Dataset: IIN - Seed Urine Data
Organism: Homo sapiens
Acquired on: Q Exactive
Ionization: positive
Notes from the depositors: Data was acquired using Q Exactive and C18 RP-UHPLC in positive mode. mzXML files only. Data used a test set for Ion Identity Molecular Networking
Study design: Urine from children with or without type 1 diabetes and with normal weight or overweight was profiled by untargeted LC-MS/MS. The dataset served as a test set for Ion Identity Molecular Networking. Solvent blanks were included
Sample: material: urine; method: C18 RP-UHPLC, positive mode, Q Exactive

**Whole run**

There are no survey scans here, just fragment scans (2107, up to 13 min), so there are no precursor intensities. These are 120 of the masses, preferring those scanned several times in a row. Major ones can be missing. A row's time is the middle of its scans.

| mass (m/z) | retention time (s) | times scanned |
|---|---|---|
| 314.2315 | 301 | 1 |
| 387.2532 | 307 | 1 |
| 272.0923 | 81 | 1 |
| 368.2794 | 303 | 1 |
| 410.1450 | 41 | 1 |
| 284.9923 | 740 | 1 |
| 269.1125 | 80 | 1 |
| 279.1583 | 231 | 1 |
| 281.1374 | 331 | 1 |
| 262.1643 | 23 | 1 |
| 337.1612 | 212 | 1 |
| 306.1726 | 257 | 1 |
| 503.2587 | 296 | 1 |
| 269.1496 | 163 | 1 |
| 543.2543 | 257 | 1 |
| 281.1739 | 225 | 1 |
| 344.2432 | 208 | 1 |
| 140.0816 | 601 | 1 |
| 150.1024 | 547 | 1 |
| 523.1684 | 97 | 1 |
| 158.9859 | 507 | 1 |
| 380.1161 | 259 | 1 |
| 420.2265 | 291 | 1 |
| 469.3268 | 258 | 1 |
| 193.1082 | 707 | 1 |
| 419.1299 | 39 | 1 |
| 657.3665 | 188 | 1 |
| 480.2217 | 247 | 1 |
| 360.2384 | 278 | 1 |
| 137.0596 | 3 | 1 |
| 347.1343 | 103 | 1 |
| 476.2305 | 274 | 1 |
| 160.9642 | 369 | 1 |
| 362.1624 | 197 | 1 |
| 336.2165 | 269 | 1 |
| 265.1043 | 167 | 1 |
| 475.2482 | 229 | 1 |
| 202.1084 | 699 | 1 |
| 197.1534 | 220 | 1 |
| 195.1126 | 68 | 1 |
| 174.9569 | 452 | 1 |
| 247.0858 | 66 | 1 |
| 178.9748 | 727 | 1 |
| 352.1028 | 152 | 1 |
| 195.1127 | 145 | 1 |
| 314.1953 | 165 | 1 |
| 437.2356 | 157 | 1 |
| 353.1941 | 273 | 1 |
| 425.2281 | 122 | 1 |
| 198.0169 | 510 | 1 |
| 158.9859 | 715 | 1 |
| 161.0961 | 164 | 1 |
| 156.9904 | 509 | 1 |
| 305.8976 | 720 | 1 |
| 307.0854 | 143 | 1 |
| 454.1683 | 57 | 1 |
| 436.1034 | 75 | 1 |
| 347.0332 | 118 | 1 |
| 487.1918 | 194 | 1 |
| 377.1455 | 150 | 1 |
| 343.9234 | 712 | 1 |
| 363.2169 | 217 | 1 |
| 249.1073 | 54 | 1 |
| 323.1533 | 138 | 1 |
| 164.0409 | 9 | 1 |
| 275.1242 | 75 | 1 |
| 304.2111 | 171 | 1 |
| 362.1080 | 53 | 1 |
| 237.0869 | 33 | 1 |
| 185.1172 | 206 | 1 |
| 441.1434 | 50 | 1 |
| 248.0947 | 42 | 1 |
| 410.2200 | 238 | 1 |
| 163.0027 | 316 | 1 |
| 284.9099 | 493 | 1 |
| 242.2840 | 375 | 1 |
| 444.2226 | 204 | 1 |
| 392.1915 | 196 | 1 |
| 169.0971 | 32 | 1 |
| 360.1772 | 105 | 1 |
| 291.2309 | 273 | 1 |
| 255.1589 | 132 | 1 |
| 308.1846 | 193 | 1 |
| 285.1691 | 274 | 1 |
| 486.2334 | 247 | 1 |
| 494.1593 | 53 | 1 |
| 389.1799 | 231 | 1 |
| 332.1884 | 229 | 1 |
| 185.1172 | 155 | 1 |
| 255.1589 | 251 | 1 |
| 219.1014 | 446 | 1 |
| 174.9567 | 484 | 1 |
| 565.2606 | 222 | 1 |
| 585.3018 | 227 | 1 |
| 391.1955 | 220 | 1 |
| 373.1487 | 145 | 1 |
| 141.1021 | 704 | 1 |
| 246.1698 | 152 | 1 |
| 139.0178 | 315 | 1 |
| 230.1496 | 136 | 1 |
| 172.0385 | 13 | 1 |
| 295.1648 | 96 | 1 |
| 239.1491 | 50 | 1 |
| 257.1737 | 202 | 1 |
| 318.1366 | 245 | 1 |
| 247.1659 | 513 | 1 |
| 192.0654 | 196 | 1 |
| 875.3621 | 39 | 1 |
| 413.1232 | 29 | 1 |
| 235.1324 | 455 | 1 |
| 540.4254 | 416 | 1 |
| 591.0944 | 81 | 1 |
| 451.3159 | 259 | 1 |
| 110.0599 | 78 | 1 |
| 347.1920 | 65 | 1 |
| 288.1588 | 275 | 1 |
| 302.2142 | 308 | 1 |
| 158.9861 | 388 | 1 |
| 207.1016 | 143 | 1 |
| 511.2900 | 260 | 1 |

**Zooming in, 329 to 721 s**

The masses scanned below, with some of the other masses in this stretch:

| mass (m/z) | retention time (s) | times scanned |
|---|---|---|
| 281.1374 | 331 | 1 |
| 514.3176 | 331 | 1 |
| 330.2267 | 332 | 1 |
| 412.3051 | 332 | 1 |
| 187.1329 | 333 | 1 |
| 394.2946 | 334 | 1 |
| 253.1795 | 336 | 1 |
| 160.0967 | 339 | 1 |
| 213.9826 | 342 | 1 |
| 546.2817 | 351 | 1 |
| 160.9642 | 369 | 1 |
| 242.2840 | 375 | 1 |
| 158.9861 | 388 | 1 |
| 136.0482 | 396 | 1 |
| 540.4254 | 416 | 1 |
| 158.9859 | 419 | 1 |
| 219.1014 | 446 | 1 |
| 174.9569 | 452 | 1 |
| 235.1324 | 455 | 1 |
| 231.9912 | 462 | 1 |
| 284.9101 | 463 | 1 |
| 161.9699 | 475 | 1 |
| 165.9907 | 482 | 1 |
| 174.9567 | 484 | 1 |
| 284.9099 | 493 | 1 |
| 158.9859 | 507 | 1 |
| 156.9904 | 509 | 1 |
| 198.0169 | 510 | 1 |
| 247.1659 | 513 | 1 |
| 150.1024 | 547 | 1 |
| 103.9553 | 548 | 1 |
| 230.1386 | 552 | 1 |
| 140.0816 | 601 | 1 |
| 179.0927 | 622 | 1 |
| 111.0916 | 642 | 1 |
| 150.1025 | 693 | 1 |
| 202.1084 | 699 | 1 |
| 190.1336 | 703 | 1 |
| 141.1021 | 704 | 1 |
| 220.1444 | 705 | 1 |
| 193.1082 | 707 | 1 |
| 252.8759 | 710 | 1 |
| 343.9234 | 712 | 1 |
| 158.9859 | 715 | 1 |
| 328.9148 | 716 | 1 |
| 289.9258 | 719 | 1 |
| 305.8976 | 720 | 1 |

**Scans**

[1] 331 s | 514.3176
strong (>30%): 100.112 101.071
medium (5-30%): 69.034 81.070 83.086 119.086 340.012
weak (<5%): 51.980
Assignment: Ion formula probably C30H44NO6+.
Peak assignments:
119.086 = C9H11+
100.112 = C6H14N+
83.086 = C6H11+
81.070 = C6H9+
69.034 = C4H5O+

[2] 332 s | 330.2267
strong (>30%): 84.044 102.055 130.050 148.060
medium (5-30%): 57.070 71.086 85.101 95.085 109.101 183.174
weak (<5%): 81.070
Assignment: glutamate dodecanoic acid, C17H31NO5, [M+H]+, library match (level 2). SMILES CCCCCCCCCCCC(=O)NC(CCC(=O)O)C(=O)O Chain isomers are possible.
Peak assignments:
183.174 = C12H23O+ loss of C5H9NO4
148.060 = C5H10NO4+ loss of C12H22O
130.050 = C5H8NO3+
109.101 = C8H13+
102.055 = C4H8NO2+
95.085 = C7H11+
85.101 = C6H13+
84.044 = C4H6NO+
81.070 = C6H9+
71.086 = C5H11+
57.070 = C4H9+

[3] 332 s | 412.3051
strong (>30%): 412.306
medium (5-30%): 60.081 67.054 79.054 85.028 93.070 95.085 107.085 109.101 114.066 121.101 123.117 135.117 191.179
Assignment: [M+H]+ of CAR 16:2;O, C23H41NO5 (rule-based lipid annotation). Only the carbons, unsaturation and extra oxygens of the chain are known.
Peak assignments:
412.306 = precursor
191.179 = C14H23+
135.117 = C10H15+
123.117 = C9H15+
121.101 = C9H13+
109.101 = C8H13+
107.085 = C8H11+
95.085 = C7H11+
93.070 = C7H9+
85.028 = C4H5O2+
79.054 = C6H7+
67.054 = C5H7+
60.081 = C3H10N+

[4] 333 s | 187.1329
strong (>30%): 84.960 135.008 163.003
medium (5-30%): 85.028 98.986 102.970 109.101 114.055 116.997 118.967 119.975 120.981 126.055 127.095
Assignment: Ion formula probably C10H19O3+. Much of the strong signal is not assigned to this ion.

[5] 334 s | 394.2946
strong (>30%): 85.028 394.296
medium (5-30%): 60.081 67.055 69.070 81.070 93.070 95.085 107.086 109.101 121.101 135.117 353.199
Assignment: Ion formula C23H40NO4+; adduct and structure open. Class: Fatty Acyls.
Peak assignments:
394.296 = precursor
135.117 = C10H15+
121.101 = C9H13+
109.101 = C8H13+
107.086 = C8H11+
95.085 = C7H11+
93.070 = C7H9+
85.028 = C4H5O2+
81.070 = C6H9+
69.070 = C5H9+
67.055 = C5H7+
60.081 = C3H10N+

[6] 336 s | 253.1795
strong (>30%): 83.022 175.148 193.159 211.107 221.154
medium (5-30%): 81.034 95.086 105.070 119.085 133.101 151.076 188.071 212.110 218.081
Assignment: Ion formula C15H25O3+; adduct and structure open.
Chance of each structure for C15H24O3 [M+H]+:
CCC=CCC1C(=O)CCC1CCCC(=O)OC, p=0.14
CC(=O)OCC12CC=C(C)C(C1)C(C(C)C)OC2, p=0.04
other, p=0.82
Peak assignments:
221.154 = C14H21O2+ loss of CH4O
193.159 = C13H21O+ loss of C2H4O2
175.148 = C13H19+ loss of C2H6O3
151.076 = C9H11O2+ loss of C6H14O
133.101 = C10H13+ loss of C5H12O3
119.085 = C9H11+ loss of C6H14O3
105.070 = C8H9+ loss of C7H16O3
95.086 = C7H11+ loss of C8H14O3
81.034 = C5H5O+ loss of C10H20O2

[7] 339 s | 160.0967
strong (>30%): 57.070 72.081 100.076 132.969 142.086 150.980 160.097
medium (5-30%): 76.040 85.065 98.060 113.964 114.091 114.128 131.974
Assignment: Ion C7H14NO3+, likely [M+H]+ of C7H13NO3; structure open.
Chance of each structure for C7H13NO3 [M+H]+:
Gly-C5:0, CCCCC(=O)NCC(=O)O, p=0.07
Isovalerylglycine, CC(C)CC(=O)NCC(=O)O, p=0.04
2-methylbutyrylglycine, CCC(C)C(=O)NCC(=O)O, p=0.03
other, p=0.86
Peak assignments:
160.097 = precursor
142.086 = C7H12NO2+ loss of H2O
114.091 = C6H12NO+ loss of CH2O2
100.076 = C5H10NO+ loss of C2H4O2
98.060 = C5H8NO+ loss of C2H6O2
85.065 = C5H9O+ loss of C2H5NO2
76.040 = C2H6NO2+ loss of C5H8O
72.081 = C4H10N+ loss of C3H4O3
57.070 = C4H9+ loss of C3H5NO3

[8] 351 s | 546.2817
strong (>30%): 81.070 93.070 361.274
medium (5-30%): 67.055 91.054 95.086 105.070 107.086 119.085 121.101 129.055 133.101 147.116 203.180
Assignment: Tentatively the lipid LPS 20:4 (C26H44NO9P, [M+H]+).
Peak assignments:
361.274 = C23H37O3+ loss of C3H8NO6P
203.180 = C15H23+
147.116 = C11H15+
133.101 = C10H13+
129.055 = C6H9O3+
121.101 = C9H13+
119.085 = C9H11+
107.086 = C8H11+
105.070 = C8H9+
95.086 = C7H11+
93.070 = C7H9+
91.054 = C7H7+
81.070 = C6H9+
67.055 = C5H7+

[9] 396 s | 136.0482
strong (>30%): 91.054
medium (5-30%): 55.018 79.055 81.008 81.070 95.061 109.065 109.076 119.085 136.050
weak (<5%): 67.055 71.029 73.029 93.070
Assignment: Small ions: 81.070 C6H9+, 55.018 C3H3O+. No confident formula. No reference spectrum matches.

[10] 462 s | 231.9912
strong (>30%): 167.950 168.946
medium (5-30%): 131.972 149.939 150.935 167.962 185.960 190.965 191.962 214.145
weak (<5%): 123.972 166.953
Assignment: Likely inorganic or metal-containing ion.

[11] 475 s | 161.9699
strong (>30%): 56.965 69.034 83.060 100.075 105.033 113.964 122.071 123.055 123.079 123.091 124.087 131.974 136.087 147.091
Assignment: No confident formula. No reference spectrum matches.

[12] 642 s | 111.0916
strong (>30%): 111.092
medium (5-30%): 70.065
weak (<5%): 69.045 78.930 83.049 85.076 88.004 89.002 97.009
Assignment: Ion formula C6H11N2+; adduct and structure open. A better scan would help confirm this.
Peak assignments:
111.092 = precursor
85.076 = C4H9N2+ loss of C2H2
70.065 = C4H8N+ loss of C2H3N
69.045 = C3H5N2+ loss of C3H6

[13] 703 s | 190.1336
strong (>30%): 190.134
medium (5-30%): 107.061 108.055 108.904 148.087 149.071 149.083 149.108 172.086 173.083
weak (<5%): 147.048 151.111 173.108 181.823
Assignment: Ion formula probably C11H16N3+.

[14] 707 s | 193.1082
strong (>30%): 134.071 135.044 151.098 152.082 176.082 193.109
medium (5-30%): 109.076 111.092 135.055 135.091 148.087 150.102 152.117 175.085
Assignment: Ion formula probably C9H13N4O+. A better scan would help confirm this.
Peak assignments:
193.109 = precursor
176.082 = C9H10N3O+ loss of NH3
152.082 = C7H10N3O+ loss of C2H3N
151.098 = C7H11N4+ loss of C2H2O
150.102 = C8H12N3+ loss of HNCO
148.087 = C8H10N3+ loss of CH3NO
135.091 = C8H11N2+ loss of CH2N2O
135.055 = C7H7N2O+ loss of C2H6N2
134.071 = C7H8N3+ loss of C2H5NO
111.092 = C6H11N2+ loss of C3H2N2O
109.076 = C6H9N2+ loss of C3H4N2O

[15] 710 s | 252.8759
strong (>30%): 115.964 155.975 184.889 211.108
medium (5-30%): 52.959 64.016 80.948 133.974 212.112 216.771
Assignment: Likely inorganic or metal-containing ion.

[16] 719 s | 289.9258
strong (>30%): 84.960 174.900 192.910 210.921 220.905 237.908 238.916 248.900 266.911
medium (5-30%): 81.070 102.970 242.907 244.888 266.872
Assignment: Likely inorganic or metal-containing ion.

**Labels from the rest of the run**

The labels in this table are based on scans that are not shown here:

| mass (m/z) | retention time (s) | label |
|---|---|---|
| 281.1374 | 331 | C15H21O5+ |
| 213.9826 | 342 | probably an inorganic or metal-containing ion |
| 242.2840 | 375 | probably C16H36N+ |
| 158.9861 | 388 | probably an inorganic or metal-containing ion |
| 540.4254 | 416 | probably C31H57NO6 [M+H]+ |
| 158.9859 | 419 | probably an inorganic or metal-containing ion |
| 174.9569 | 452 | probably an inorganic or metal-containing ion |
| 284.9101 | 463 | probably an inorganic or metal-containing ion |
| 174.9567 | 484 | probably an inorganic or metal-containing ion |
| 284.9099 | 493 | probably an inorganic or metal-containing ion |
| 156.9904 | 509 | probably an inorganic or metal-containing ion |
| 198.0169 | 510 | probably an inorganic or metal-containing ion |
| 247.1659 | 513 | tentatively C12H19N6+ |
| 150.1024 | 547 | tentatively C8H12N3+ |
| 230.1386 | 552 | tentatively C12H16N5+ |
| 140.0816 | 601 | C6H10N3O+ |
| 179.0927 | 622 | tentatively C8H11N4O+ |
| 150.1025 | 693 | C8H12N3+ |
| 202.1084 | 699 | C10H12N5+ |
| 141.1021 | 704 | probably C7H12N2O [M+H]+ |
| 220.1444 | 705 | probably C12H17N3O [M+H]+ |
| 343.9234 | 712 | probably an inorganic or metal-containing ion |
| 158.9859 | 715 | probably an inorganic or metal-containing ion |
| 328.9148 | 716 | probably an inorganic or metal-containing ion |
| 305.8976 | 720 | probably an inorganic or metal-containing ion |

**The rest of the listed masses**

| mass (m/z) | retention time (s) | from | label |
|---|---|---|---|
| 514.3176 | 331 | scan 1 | tentatively C30H44NO6+ |
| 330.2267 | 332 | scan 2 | putatively glutamate dodecanoic acid or an isomer, C17H31NO5 [M+H]+ |
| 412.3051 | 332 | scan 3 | CAR 16:2;O, C23H41NO5 [M+H]+ |
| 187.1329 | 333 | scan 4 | tentatively C10H19O3+ (the spectrum may be mixed) |
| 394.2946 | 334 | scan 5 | C23H40NO4+ |
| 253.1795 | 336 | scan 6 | C15H25O3+ |
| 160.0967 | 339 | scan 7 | probably C7H13NO3 [M+H]+ |
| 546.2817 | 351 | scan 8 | tentatively LPS 20:4, C26H44NO9P [M+H]+ |
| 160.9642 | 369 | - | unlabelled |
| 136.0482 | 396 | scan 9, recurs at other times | unlabelled (perhaps background, or a peak's tail) |
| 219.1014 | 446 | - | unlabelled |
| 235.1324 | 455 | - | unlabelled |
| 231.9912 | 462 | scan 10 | probably an inorganic or metal-containing ion |
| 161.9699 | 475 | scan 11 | unlabelled |
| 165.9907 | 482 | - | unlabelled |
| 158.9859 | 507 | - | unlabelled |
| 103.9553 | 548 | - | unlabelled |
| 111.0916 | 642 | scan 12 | probably C6H11N2+ |
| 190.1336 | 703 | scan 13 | tentatively C11H16N3+ |
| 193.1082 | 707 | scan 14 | tentatively C9H13N4O+ |
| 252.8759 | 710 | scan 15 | probably an inorganic or metal-containing ion |
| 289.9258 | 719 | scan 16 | probably an inorganic or metal-containing ion |